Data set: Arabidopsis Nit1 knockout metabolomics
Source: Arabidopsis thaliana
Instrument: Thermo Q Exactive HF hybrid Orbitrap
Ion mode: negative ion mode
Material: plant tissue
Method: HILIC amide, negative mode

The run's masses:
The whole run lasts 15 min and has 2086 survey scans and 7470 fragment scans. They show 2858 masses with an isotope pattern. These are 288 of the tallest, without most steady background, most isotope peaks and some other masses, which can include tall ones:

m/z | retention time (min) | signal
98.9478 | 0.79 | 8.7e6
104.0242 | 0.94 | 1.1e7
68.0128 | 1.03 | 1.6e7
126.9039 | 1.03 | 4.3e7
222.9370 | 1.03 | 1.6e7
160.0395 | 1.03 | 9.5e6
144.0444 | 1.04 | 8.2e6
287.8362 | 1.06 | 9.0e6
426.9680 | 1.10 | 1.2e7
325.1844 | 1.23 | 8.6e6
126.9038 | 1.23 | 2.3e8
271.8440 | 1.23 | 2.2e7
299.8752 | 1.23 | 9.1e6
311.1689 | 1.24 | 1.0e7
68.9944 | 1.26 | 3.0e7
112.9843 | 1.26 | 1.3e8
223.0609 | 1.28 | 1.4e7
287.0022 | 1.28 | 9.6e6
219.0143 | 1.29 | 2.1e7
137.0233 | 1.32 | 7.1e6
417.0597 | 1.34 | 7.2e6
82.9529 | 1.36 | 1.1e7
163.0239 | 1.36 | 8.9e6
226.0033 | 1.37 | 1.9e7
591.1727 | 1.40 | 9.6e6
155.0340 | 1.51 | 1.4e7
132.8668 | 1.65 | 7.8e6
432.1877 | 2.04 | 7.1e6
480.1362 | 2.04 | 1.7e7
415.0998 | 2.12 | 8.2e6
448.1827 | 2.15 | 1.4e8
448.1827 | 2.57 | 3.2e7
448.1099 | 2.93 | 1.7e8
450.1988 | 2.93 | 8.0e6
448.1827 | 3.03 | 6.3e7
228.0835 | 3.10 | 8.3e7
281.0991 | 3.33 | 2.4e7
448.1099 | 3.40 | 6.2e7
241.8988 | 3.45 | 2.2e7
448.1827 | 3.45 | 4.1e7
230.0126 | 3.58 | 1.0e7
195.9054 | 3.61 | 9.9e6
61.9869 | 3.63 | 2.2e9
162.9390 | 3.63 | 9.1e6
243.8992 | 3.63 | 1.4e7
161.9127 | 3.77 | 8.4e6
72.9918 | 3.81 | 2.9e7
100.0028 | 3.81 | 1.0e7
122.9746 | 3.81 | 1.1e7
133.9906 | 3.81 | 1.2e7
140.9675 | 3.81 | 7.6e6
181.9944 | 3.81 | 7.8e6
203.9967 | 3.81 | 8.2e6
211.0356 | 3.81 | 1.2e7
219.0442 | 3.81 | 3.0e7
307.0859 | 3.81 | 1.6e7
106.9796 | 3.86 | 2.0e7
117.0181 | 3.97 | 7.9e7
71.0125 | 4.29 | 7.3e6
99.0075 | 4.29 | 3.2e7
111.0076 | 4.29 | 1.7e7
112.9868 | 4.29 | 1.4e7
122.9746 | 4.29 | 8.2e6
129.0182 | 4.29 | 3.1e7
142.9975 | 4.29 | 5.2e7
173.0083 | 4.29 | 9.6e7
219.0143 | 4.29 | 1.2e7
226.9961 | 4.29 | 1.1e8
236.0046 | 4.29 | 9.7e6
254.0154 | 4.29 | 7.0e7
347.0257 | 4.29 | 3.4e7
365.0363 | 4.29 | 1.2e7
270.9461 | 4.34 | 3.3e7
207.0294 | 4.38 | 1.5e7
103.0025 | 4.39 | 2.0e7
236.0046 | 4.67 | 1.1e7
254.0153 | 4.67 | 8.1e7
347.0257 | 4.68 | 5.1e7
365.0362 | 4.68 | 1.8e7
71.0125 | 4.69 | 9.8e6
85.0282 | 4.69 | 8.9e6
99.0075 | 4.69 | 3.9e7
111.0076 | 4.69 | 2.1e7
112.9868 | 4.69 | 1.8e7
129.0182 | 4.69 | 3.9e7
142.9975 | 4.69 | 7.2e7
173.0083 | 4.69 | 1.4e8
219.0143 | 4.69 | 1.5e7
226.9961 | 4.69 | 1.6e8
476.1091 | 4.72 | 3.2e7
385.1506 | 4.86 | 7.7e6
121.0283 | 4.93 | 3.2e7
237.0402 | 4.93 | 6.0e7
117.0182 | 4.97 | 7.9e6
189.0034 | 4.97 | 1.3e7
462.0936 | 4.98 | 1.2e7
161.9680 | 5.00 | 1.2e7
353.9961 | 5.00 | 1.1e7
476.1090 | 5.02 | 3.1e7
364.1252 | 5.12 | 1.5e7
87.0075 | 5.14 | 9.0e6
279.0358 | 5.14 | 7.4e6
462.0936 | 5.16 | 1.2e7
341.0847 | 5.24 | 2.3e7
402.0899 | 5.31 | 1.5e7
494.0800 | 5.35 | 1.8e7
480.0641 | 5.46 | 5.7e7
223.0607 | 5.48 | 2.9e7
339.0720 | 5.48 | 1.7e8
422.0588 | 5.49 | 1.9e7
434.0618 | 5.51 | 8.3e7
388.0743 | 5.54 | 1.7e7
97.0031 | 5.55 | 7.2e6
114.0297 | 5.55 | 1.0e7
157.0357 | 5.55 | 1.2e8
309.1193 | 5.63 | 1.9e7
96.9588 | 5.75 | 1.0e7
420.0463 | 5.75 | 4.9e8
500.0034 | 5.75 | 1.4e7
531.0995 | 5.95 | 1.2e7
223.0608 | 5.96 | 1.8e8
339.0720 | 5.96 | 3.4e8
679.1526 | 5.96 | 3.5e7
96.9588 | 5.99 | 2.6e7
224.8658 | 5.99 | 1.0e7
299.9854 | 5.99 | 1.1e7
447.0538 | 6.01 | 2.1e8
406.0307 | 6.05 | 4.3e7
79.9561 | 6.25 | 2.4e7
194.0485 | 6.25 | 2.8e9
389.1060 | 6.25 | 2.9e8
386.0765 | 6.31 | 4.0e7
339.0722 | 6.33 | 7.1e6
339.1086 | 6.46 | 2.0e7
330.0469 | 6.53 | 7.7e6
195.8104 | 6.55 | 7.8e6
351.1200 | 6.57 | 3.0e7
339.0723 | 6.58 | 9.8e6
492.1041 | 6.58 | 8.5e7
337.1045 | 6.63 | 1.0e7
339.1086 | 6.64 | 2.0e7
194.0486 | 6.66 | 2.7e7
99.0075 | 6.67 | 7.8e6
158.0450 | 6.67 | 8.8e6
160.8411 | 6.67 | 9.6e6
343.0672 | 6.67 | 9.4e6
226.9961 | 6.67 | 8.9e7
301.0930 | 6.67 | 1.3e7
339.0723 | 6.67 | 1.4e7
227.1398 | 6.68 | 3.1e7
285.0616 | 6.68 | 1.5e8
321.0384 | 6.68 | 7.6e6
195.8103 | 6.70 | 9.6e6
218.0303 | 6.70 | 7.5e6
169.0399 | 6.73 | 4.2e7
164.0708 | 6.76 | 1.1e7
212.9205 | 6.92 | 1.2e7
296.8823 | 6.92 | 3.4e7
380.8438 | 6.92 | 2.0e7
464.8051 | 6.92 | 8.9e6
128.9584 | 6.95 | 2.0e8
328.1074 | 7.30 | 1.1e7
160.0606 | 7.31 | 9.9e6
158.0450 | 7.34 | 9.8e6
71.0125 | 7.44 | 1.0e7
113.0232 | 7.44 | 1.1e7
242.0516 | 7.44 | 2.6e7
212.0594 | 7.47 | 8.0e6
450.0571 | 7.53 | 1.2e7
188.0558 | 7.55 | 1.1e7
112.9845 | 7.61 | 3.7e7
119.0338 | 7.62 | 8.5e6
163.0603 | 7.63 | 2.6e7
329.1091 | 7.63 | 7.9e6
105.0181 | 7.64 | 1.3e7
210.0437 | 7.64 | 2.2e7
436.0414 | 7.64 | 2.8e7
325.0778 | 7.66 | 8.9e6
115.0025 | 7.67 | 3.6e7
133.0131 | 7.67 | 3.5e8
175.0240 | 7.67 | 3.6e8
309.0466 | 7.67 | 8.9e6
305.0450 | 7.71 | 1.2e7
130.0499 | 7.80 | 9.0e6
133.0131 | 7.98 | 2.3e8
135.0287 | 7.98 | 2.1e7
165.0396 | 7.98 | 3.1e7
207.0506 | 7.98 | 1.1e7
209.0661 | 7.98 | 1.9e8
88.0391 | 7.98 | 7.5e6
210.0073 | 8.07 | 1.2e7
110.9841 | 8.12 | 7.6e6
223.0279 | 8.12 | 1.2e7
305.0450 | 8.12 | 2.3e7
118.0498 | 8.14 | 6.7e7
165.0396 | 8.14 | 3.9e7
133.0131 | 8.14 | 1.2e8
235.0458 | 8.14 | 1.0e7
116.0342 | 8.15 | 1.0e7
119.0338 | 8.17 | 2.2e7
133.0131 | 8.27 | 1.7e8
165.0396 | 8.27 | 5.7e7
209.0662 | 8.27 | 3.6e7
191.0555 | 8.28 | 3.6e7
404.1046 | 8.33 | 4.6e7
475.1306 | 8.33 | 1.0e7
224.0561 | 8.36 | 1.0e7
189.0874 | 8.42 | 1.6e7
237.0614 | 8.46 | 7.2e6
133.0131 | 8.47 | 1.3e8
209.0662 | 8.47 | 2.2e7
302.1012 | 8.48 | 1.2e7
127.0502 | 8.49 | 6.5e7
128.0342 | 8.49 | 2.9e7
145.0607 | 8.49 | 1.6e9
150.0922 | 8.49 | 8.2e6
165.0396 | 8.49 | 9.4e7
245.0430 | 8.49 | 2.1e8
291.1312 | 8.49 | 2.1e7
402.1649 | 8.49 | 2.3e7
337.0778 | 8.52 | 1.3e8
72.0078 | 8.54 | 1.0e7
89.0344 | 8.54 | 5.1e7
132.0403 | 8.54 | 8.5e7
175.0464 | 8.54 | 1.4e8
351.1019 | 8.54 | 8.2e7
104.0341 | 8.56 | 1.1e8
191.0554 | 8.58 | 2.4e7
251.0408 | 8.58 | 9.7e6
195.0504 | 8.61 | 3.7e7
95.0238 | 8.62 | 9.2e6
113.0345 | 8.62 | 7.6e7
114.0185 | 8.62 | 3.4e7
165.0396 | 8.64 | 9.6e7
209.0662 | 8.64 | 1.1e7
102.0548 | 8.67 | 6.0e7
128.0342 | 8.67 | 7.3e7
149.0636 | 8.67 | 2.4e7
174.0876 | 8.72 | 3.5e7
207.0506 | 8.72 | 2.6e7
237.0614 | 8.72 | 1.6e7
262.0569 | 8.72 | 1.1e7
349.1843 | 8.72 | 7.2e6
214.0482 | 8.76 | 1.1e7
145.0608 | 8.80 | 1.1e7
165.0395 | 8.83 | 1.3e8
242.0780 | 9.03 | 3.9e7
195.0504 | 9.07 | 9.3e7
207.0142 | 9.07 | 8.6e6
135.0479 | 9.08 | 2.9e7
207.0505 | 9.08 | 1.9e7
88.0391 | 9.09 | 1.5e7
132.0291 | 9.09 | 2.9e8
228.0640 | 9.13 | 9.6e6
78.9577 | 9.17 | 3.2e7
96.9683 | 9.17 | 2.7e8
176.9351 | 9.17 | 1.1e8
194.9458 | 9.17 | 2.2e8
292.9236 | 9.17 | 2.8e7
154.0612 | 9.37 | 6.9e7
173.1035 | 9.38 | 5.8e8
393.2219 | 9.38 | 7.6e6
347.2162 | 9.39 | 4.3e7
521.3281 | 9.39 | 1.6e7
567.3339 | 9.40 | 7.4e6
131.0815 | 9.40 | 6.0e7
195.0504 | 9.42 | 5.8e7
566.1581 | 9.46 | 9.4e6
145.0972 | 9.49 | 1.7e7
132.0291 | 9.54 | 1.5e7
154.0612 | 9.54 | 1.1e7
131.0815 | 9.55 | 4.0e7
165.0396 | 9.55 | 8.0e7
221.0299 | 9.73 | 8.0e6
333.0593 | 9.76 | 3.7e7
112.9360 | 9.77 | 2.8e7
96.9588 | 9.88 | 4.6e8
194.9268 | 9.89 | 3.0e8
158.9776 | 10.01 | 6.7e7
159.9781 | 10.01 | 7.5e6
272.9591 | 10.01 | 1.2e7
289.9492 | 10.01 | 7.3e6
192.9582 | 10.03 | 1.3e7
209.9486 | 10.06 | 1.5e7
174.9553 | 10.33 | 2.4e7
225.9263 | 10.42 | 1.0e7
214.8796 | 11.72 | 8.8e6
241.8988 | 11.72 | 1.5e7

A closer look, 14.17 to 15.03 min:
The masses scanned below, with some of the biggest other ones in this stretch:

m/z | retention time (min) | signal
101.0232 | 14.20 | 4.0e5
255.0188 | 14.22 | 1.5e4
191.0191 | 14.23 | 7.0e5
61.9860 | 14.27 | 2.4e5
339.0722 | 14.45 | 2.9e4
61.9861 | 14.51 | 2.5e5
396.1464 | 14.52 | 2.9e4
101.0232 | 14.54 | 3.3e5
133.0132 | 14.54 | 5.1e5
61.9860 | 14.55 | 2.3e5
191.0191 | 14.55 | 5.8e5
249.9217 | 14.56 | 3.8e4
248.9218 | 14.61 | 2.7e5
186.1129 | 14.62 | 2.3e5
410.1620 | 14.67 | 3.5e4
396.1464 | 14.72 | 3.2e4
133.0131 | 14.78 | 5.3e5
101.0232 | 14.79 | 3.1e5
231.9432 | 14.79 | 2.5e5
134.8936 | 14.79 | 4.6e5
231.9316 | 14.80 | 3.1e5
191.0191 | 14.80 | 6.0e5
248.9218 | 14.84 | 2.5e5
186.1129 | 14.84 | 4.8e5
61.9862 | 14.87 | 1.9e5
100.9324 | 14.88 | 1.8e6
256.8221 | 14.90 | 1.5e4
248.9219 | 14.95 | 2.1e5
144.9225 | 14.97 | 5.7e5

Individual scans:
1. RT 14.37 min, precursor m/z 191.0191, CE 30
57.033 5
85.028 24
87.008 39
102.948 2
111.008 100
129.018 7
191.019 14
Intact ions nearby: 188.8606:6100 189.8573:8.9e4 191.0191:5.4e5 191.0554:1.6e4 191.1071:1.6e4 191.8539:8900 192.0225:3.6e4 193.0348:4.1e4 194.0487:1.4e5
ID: [M-H]-, C6H8O7, C(C(=O)O)C(O)(CC(=O)O)C(=O)O, Citric acid [level 2].
Annotated peaks:
- 191.019 = C6H7O7- (precursor)
- 129.018 = C5H5O4- loss of CH2O3
- 111.008 = C5H3O3- loss of CH4O4
- 87.008 = C3H3O3-
- 85.028 = C4H5O2-
- 57.033 = C3H5O-

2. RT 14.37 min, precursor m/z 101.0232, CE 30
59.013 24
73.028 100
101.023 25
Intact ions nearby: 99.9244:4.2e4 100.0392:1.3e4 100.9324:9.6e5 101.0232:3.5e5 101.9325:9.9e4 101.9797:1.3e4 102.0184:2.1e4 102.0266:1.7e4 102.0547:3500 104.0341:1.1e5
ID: The ion is C4H5O3-.
Annotated peaks:
- 101.023 = C4H5O3- (precursor)
- 73.028 = C3H5O2- loss of CO
- 59.013 = C2H3O2- loss of C2H2O

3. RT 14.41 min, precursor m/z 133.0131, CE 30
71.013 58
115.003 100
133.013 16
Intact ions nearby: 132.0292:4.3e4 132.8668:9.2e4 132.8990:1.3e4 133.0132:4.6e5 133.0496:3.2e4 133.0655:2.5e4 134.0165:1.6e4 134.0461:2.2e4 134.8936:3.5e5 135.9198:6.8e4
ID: The ion is C4H5O5-.
Annotated peaks:
- 133.013 = C4H5O5- (precursor)
- 115.003 = C4H3O4- loss of H2O
- 71.013 = C3H3O2- loss of CH2O3

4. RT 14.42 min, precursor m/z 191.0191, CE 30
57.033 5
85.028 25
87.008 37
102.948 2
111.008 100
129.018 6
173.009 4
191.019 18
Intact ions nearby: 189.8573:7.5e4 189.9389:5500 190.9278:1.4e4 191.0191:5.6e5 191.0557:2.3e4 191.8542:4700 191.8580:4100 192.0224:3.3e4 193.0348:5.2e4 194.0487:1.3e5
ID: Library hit: Citric acid; C6H8O7; [M-H]-; O=C(O)CC(O)(CC(=O)O)C(=O)O.
Annotated peaks:
- 191.019 = C6H7O7- (precursor)
- 129.018 = C5H5O4- loss of CH2O3
- 111.008 = C5H3O3- loss of CH4O4
- 87.008 = C3H3O3-
- 85.028 = C4H5O2-
- 57.033 = C3H5O-

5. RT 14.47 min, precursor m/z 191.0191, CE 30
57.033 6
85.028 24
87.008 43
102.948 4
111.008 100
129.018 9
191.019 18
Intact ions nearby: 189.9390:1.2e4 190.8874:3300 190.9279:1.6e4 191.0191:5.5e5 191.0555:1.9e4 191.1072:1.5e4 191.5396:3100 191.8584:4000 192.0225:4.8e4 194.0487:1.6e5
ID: Level 2: Citric acid | C6H8O7 | [M-H]- | O=C(O)CC(O)(CC(=O)O)C(=O)O.
Annotated peaks:
- 191.019 = C6H7O7- (precursor)
- 129.018 = C5H5O4- loss of CH2O3
- 111.008 = C5H3O3- loss of CH4O4
- 87.008 = C3H3O3-
- 85.028 = C4H5O2-
- 57.033 = C3H5O-

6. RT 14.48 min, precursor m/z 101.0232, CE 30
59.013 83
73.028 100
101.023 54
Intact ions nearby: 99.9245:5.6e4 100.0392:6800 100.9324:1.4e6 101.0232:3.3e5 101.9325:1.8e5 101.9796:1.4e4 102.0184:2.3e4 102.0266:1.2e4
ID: The ion is C4H5O3-.
Annotated peaks:
- 101.023 = C4H5O3- (precursor)
- 73.028 = C3H5O2- loss of CO
- 59.013 = C2H3O2- loss of C2H2O

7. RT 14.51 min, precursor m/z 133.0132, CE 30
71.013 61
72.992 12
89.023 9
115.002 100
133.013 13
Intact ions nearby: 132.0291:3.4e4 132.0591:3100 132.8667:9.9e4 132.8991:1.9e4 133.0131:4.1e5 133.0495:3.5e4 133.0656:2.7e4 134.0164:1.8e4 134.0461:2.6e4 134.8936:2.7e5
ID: The ion is C4H5O5-.
Annotated peaks:
- 133.013 = C4H5O5- (precursor)
- 115.002 = C4H3O4- loss of H2O
- 89.023 = C3H5O3- loss of CO2
- 72.992 = C2HO3- loss of C2H4O2
- 71.013 = C3H3O2- loss of CH2O3

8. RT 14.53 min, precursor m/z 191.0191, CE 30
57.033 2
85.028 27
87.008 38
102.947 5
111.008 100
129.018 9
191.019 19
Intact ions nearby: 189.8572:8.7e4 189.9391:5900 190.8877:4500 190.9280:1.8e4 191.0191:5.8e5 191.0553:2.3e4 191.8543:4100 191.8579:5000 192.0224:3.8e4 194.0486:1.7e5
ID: C6H8O7, seen as [M-H]-. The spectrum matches Citric acid, O=C(O)CC(O)(CC(=O)O)C(=O)O (MSI level 2).
Annotated peaks:
- 191.019 = C6H7O7- (precursor)
- 129.018 = C5H5O4- loss of CH2O3
- 111.008 = C5H3O3- loss of CH4O4
- 87.008 = C3H3O3-
- 85.028 = C4H5O2-
- 57.033 = C3H5O-

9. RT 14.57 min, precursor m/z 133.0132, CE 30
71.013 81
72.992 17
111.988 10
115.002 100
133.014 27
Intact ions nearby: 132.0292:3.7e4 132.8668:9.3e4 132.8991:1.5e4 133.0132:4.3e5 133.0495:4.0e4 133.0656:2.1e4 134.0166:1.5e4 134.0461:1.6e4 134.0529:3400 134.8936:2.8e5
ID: The ion is C4H5O5-.
Annotated peaks:
- 133.014 = C4H5O5- (precursor)
- 115.002 = C4H3O4- loss of H2O
- 72.992 = C2HO3- loss of C2H4O2
- 71.013 = C3H3O2- loss of CH2O3

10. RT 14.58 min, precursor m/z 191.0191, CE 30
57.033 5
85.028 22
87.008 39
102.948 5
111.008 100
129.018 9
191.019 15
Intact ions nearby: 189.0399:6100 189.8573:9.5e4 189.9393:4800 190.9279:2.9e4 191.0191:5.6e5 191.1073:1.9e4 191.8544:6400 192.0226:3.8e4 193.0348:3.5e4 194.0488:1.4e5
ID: [M-H]- of Citric acid (C6H8O7); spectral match. O=C(O)CC(O)(CC(=O)O)C(=O)O.
Annotated peaks:
- 191.019 = C6H7O7- (precursor)
- 129.018 = C5H5O4- loss of CH2O3
- 111.008 = C5H3O3- loss of CH4O4
- 87.008 = C3H3O3-
- 85.028 = C4H5O2-
- 57.033 = C3H5O-

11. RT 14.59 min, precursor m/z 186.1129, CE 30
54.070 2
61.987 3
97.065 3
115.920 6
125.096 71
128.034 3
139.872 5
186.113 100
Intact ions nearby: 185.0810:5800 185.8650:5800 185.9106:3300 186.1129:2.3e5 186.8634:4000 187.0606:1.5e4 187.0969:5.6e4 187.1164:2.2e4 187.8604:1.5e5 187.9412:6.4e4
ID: Likely formula C9H17NO3 ([M-H]-, ion C9H16NO3-). Likely class: Fatty Acyls.
Ranked candidates for C9H17NO3 [M-H]-:
- 0.60 9-amino-9-oxononanoic acid, NC(=O)CCCCCCCC(=O)O
- 0.04 8-amino-2-methyl-8-oxooctanoic acid, CC(CCCCCC(N)=O)C(=O)O
- 0.36 none of these
Annotated peaks:
- 186.113 = C9H16NO3- (precursor)
- 125.096 = C8H13O- loss of CH3NO2

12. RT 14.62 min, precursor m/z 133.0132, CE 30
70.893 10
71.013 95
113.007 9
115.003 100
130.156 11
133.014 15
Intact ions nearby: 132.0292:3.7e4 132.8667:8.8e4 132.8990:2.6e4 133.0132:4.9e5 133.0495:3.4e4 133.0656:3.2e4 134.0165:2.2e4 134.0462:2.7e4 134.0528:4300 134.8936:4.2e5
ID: The ion is C4H5O5-.
Annotated peaks:
- 133.014 = C4H5O5- (precursor)
- 115.003 = C4H3O4- loss of H2O
- 71.013 = C3H3O2- loss of CH2O3

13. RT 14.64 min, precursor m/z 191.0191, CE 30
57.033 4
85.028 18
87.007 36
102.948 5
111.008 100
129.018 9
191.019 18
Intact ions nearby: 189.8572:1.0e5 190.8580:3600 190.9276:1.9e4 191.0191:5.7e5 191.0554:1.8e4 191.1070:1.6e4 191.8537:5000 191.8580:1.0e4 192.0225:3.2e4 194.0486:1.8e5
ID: Neutral formula C6H8O7 ([M-H]-); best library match Citric acid, SMILES O=C(O)CC(O)(CC(=O)O)C(=O)O.
Annotated peaks:
- 191.019 = C6H7O7- (precursor)
- 129.018 = C5H5O4- loss of CH2O3
- 111.008 = C5H3O3- loss of CH4O4
- 87.007 = C3H3O3-
- 85.028 = C4H5O2-
- 57.033 = C3H5O-

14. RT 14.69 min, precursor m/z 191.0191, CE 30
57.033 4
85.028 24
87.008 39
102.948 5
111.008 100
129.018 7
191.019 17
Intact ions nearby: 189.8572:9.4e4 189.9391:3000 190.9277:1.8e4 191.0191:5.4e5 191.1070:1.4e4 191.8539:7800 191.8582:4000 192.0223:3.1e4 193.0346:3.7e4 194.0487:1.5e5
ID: Neutral formula C6H8O7 ([M-H]-); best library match Citric acid, SMILES O=C(O)CC(O)(CC(=O)O)C(=O)O.
Annotated peaks:
- 191.019 = C6H7O7- (precursor)
- 129.018 = C5H5O4- loss of CH2O3
- 111.008 = C5H3O3- loss of CH4O4
- 87.008 = C3H3O3-
- 85.028 = C4H5O2-
- 57.033 = C3H5O-

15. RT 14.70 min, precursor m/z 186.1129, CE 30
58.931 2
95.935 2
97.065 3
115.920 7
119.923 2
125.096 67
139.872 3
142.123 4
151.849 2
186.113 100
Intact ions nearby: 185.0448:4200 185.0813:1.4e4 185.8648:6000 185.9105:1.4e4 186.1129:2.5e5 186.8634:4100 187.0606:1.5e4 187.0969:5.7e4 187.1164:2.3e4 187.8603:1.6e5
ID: Tentatively 9-amino-9-oxononanoic acid, NC(=O)CCCCCCCC(=O)O (C9H17NO3, [M-H]-).
Ranked candidates for C9H17NO3 [M-H]-:
- 0.50 9-amino-9-oxononanoic acid, NC(=O)CCCCCCCC(=O)O
- 0.04 8-amino-2-methyl-8-oxooctanoic acid, CC(CCCCCC(N)=O)C(=O)O
- 0.46 none of these
Annotated peaks:
- 186.113 = C9H16NO3- (precursor)
- 142.123 = C8H16NO- loss of CO2
- 125.096 = C8H13O- loss of CH3NO2

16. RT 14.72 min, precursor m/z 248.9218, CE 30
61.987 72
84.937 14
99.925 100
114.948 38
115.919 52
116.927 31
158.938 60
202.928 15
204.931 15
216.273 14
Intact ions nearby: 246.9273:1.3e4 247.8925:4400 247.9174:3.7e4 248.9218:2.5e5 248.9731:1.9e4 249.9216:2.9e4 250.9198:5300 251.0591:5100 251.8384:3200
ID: Likely inorganic or metal-containing ion.

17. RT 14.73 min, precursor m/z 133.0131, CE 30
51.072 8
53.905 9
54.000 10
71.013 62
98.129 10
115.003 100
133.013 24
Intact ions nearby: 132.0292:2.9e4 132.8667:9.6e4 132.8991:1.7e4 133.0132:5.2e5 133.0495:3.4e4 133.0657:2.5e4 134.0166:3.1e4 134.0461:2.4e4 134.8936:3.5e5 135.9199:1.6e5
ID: The ion is C4H5O5-.
Annotated peaks:
- 133.013 = C4H5O5- (precursor)
- 115.003 = C4H3O4- loss of H2O
- 71.013 = C3H3O2- loss of CH2O3

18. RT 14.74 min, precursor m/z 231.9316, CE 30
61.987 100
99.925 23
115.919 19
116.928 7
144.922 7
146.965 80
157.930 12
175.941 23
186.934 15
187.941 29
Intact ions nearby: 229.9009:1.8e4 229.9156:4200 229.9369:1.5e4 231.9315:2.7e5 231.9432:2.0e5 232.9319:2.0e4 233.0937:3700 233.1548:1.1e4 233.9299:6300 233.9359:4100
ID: Likely inorganic or metal-containing ion.

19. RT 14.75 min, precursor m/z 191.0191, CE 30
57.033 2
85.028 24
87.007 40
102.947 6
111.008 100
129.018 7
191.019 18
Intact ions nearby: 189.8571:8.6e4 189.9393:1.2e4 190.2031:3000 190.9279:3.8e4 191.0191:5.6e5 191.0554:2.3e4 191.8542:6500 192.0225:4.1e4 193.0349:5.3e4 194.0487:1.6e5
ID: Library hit: Citric acid; C6H8O7; [M-H]-; O=C(O)CC(O)(CC(=O)O)C(=O)O.
Annotated peaks:
- 191.019 = C6H7O7- (precursor)
- 129.018 = C5H5O4- loss of CH2O3
- 111.008 = C5H3O3- loss of CH4O4
- 87.007 = C3H3O3-
- 85.028 = C4H5O2-
- 57.033 = C3H5O-

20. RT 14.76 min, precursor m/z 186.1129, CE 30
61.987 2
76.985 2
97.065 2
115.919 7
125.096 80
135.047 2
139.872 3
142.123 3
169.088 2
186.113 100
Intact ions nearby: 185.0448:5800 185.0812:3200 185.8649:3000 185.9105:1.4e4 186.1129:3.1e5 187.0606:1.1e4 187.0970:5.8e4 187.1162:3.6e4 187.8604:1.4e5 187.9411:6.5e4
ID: Tentatively 9-amino-9-oxononanoic acid, NC(=O)CCCCCCCC(=O)O (C9H17NO3, [M-H]-). Likely class: Fatty Acyls.
Ranked candidates for C9H17NO3 [M-H]-:
- 0.50 9-amino-9-oxononanoic acid, NC(=O)CCCCCCCC(=O)O
- 0.04 8-amino-2-methyl-8-oxooctanoic acid, CC(CCCCCC(N)=O)C(=O)O
- 0.46 none of these
Annotated peaks:
- 186.113 = C9H16NO3- (precursor)
- 125.096 = C8H13O- loss of CH3NO2

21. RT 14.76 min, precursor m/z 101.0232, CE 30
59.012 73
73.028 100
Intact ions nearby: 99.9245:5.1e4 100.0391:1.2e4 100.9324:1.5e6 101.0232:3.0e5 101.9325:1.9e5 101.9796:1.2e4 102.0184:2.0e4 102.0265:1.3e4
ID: The ion is C4H5O3-.
Annotated peaks:
- 73.028 = C3H5O2- loss of CO
- 59.012 = C2H3O2- loss of C2H2O

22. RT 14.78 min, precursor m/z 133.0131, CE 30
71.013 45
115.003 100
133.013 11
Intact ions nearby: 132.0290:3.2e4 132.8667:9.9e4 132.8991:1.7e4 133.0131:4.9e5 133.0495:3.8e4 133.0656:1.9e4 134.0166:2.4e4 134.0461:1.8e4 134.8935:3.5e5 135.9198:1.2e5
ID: The ion is C4H5O5-.
Annotated peaks:
- 133.013 = C4H5O5- (precursor)
- 115.003 = C4H3O4- loss of H2O
- 71.013 = C3H3O2- loss of CH2O3

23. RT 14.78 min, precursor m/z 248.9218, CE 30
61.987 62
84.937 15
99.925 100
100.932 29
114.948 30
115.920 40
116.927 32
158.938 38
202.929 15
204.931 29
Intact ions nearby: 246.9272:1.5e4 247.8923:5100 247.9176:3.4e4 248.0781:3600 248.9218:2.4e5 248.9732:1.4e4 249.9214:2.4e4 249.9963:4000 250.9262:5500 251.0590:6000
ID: Likely inorganic or metal-containing ion.

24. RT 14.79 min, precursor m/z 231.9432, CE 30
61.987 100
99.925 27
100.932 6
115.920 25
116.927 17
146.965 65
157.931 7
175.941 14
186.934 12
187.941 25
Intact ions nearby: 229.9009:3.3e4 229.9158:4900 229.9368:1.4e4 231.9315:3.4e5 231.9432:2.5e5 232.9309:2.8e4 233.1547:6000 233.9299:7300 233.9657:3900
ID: Likely inorganic or metal-containing ion. The spectrum may be mixed.

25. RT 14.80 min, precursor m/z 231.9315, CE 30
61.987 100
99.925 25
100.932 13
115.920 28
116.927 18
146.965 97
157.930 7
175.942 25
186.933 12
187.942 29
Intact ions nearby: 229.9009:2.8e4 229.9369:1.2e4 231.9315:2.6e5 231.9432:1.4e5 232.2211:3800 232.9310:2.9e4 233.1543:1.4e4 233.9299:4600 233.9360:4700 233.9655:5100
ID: Likely inorganic or metal-containing ion.

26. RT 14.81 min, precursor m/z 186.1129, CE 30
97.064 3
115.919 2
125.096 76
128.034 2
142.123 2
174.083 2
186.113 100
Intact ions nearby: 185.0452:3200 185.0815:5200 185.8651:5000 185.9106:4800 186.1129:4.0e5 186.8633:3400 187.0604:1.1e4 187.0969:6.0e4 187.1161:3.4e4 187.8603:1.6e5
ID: Tentatively 9-amino-9-oxononanoic acid, NC(=O)CCCCCCCC(=O)O (C9H17NO3, [M-H]-).
Ranked candidates for C9H17NO3 [M-H]-:
- 0.50 9-amino-9-oxononanoic acid, NC(=O)CCCCCCCC(=O)O
- 0.04 8-amino-2-methyl-8-oxooctanoic acid, CC(CCCCCC(N)=O)C(=O)O
- 0.46 none of these
Annotated peaks:
- 186.113 = C9H16NO3- (precursor)
- 125.096 = C8H13O- loss of CH3NO2

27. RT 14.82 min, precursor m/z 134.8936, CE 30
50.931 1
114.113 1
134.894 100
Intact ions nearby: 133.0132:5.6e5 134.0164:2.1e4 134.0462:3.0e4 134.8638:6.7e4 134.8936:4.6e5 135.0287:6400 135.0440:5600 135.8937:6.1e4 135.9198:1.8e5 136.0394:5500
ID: Likely inorganic or metal-containing ion. This scan alone may not settle the call.

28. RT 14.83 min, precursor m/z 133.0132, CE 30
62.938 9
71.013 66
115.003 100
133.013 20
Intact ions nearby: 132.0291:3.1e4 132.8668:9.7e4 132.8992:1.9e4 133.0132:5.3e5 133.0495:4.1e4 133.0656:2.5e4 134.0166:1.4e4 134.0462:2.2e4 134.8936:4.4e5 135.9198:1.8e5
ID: The ion is C4H5O5-. This scan alone may not settle the call.
Annotated peaks:
- 133.013 = C4H5O5- (precursor)
- 115.003 = C4H3O4- loss of H2O
- 71.013 = C3H3O2- loss of CH2O3

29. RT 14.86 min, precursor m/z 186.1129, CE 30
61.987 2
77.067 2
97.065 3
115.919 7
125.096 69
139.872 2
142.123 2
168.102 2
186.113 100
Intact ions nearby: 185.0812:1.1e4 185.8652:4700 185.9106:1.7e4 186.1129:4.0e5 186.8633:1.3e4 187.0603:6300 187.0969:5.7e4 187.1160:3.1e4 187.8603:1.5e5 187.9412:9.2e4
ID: Tentatively 9-amino-9-oxononanoic acid, NC(=O)CCCCCCCC(=O)O (C9H17NO3, [M-H]-).
Ranked candidates for C9H17NO3 [M-H]-:
- 0.50 9-amino-9-oxononanoic acid, NC(=O)CCCCCCCC(=O)O
- 0.04 8-amino-2-methyl-8-oxooctanoic acid, CC(CCCCCC(N)=O)C(=O)O
- 0.46 none of these
Annotated peaks:
- 186.113 = C9H16NO3- (precursor)
- 125.096 = C8H13O- loss of CH3NO2

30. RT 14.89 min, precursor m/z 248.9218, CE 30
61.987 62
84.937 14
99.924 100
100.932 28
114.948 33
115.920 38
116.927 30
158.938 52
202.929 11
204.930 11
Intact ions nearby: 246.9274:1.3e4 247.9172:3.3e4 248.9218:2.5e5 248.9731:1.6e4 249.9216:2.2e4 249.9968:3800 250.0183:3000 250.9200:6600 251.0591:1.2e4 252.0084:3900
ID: Likely inorganic or metal-containing ion.

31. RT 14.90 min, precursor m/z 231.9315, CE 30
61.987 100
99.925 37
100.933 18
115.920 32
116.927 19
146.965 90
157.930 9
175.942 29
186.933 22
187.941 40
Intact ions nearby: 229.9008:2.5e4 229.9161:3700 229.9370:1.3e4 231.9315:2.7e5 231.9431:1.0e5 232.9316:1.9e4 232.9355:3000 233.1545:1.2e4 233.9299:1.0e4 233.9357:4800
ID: Likely inorganic or metal-containing ion.

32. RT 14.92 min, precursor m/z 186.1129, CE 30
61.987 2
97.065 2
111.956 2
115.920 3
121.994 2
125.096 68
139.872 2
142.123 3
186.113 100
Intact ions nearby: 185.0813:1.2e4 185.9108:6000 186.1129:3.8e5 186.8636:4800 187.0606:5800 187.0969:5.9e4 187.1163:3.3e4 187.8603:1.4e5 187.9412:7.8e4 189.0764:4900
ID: Tentatively 9-amino-9-oxononanoic acid, NC(=O)CCCCCCCC(=O)O (C9H17NO3, [M-H]-).
Ranked candidates for C9H17NO3 [M-H]-:
- 0.50 9-amino-9-oxononanoic acid, NC(=O)CCCCCCCC(=O)O
- 0.04 8-amino-2-methyl-8-oxooctanoic acid, CC(CCCCCC(N)=O)C(=O)O
- 0.46 none of these
Annotated peaks:
- 186.113 = C9H16NO3- (precursor)
- 142.123 = C8H16NO- loss of CO2
- 125.096 = C8H13O- loss of CH3NO2

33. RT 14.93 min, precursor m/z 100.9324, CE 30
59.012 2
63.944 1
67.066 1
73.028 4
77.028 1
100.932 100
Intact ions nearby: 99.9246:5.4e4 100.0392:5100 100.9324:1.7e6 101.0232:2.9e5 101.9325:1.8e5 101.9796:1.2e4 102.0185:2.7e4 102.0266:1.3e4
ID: No annotation.

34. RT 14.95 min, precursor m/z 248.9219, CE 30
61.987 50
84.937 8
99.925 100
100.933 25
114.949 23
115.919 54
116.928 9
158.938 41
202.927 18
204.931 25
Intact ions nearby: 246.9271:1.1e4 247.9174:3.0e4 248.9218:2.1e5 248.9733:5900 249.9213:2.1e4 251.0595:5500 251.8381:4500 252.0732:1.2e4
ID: Likely inorganic or metal-containing ion.

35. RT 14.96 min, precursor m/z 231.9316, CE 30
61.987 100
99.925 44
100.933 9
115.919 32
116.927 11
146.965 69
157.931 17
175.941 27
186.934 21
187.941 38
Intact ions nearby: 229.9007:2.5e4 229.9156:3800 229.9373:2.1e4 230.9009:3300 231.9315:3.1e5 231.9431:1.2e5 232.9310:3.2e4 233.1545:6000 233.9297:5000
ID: Likely inorganic or metal-containing ion.

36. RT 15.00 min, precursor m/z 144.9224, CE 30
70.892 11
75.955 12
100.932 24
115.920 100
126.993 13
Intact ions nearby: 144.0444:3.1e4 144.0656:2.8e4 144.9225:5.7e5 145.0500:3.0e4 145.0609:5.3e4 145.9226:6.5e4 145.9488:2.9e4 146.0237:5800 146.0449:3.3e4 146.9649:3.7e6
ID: Likely inorganic or metal-containing ion.

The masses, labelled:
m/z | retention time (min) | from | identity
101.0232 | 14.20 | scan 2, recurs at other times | C4H5O3- (perhaps background, or a peak's tail)
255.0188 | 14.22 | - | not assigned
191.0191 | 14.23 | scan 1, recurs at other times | putatively Citric acid, C6H8O7 [M-H]- (perhaps background, or a peak's tail)
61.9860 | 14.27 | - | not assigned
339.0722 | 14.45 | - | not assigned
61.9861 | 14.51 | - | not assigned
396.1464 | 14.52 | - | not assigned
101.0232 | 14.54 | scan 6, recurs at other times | C4H5O3- (perhaps background, or a peak's tail)
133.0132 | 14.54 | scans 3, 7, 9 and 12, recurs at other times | C4H5O5- (perhaps background, or a peak's tail)
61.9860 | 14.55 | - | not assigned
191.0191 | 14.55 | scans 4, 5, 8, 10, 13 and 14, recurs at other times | putatively Citric acid, C6H8O7 [M-H]- (perhaps background, or a peak's tail)
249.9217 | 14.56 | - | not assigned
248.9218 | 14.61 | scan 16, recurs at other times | probably an inorganic or metal-containing ion (perhaps background, or a peak's tail)
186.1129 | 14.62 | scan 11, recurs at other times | probably C9H17NO3 [M-H]- (perhaps background, or a peak's tail)
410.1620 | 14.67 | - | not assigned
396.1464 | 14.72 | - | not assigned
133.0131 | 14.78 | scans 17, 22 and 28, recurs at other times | C4H5O5- (perhaps background, or a peak's tail)
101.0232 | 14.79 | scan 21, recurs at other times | C4H5O3- (perhaps background, or a peak's tail)
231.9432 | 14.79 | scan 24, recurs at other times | probably an inorganic or metal-containing ion (perhaps background, or a peak's tail)
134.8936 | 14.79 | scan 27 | probably an inorganic or metal-containing ion
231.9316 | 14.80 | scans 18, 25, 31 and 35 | probably an inorganic or metal-containing ion
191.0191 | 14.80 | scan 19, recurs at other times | putatively Citric acid, C6H8O7 [M-H]- (perhaps background, or a peak's tail)
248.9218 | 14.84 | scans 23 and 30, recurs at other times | probably an inorganic or metal-containing ion (perhaps background, or a peak's tail)
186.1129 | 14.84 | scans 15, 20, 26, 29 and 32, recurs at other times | tentatively 9-amino-9-oxononanoic acid, C9H17NO3 [M-H]- (perhaps background, or a peak's tail)
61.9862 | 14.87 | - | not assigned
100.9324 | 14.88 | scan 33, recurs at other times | not assigned (perhaps background, or a peak's tail)
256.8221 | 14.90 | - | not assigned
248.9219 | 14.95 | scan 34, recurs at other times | probably an inorganic or metal-containing ion (perhaps background, or a peak's tail)
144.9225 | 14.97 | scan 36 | probably an inorganic or metal-containing ion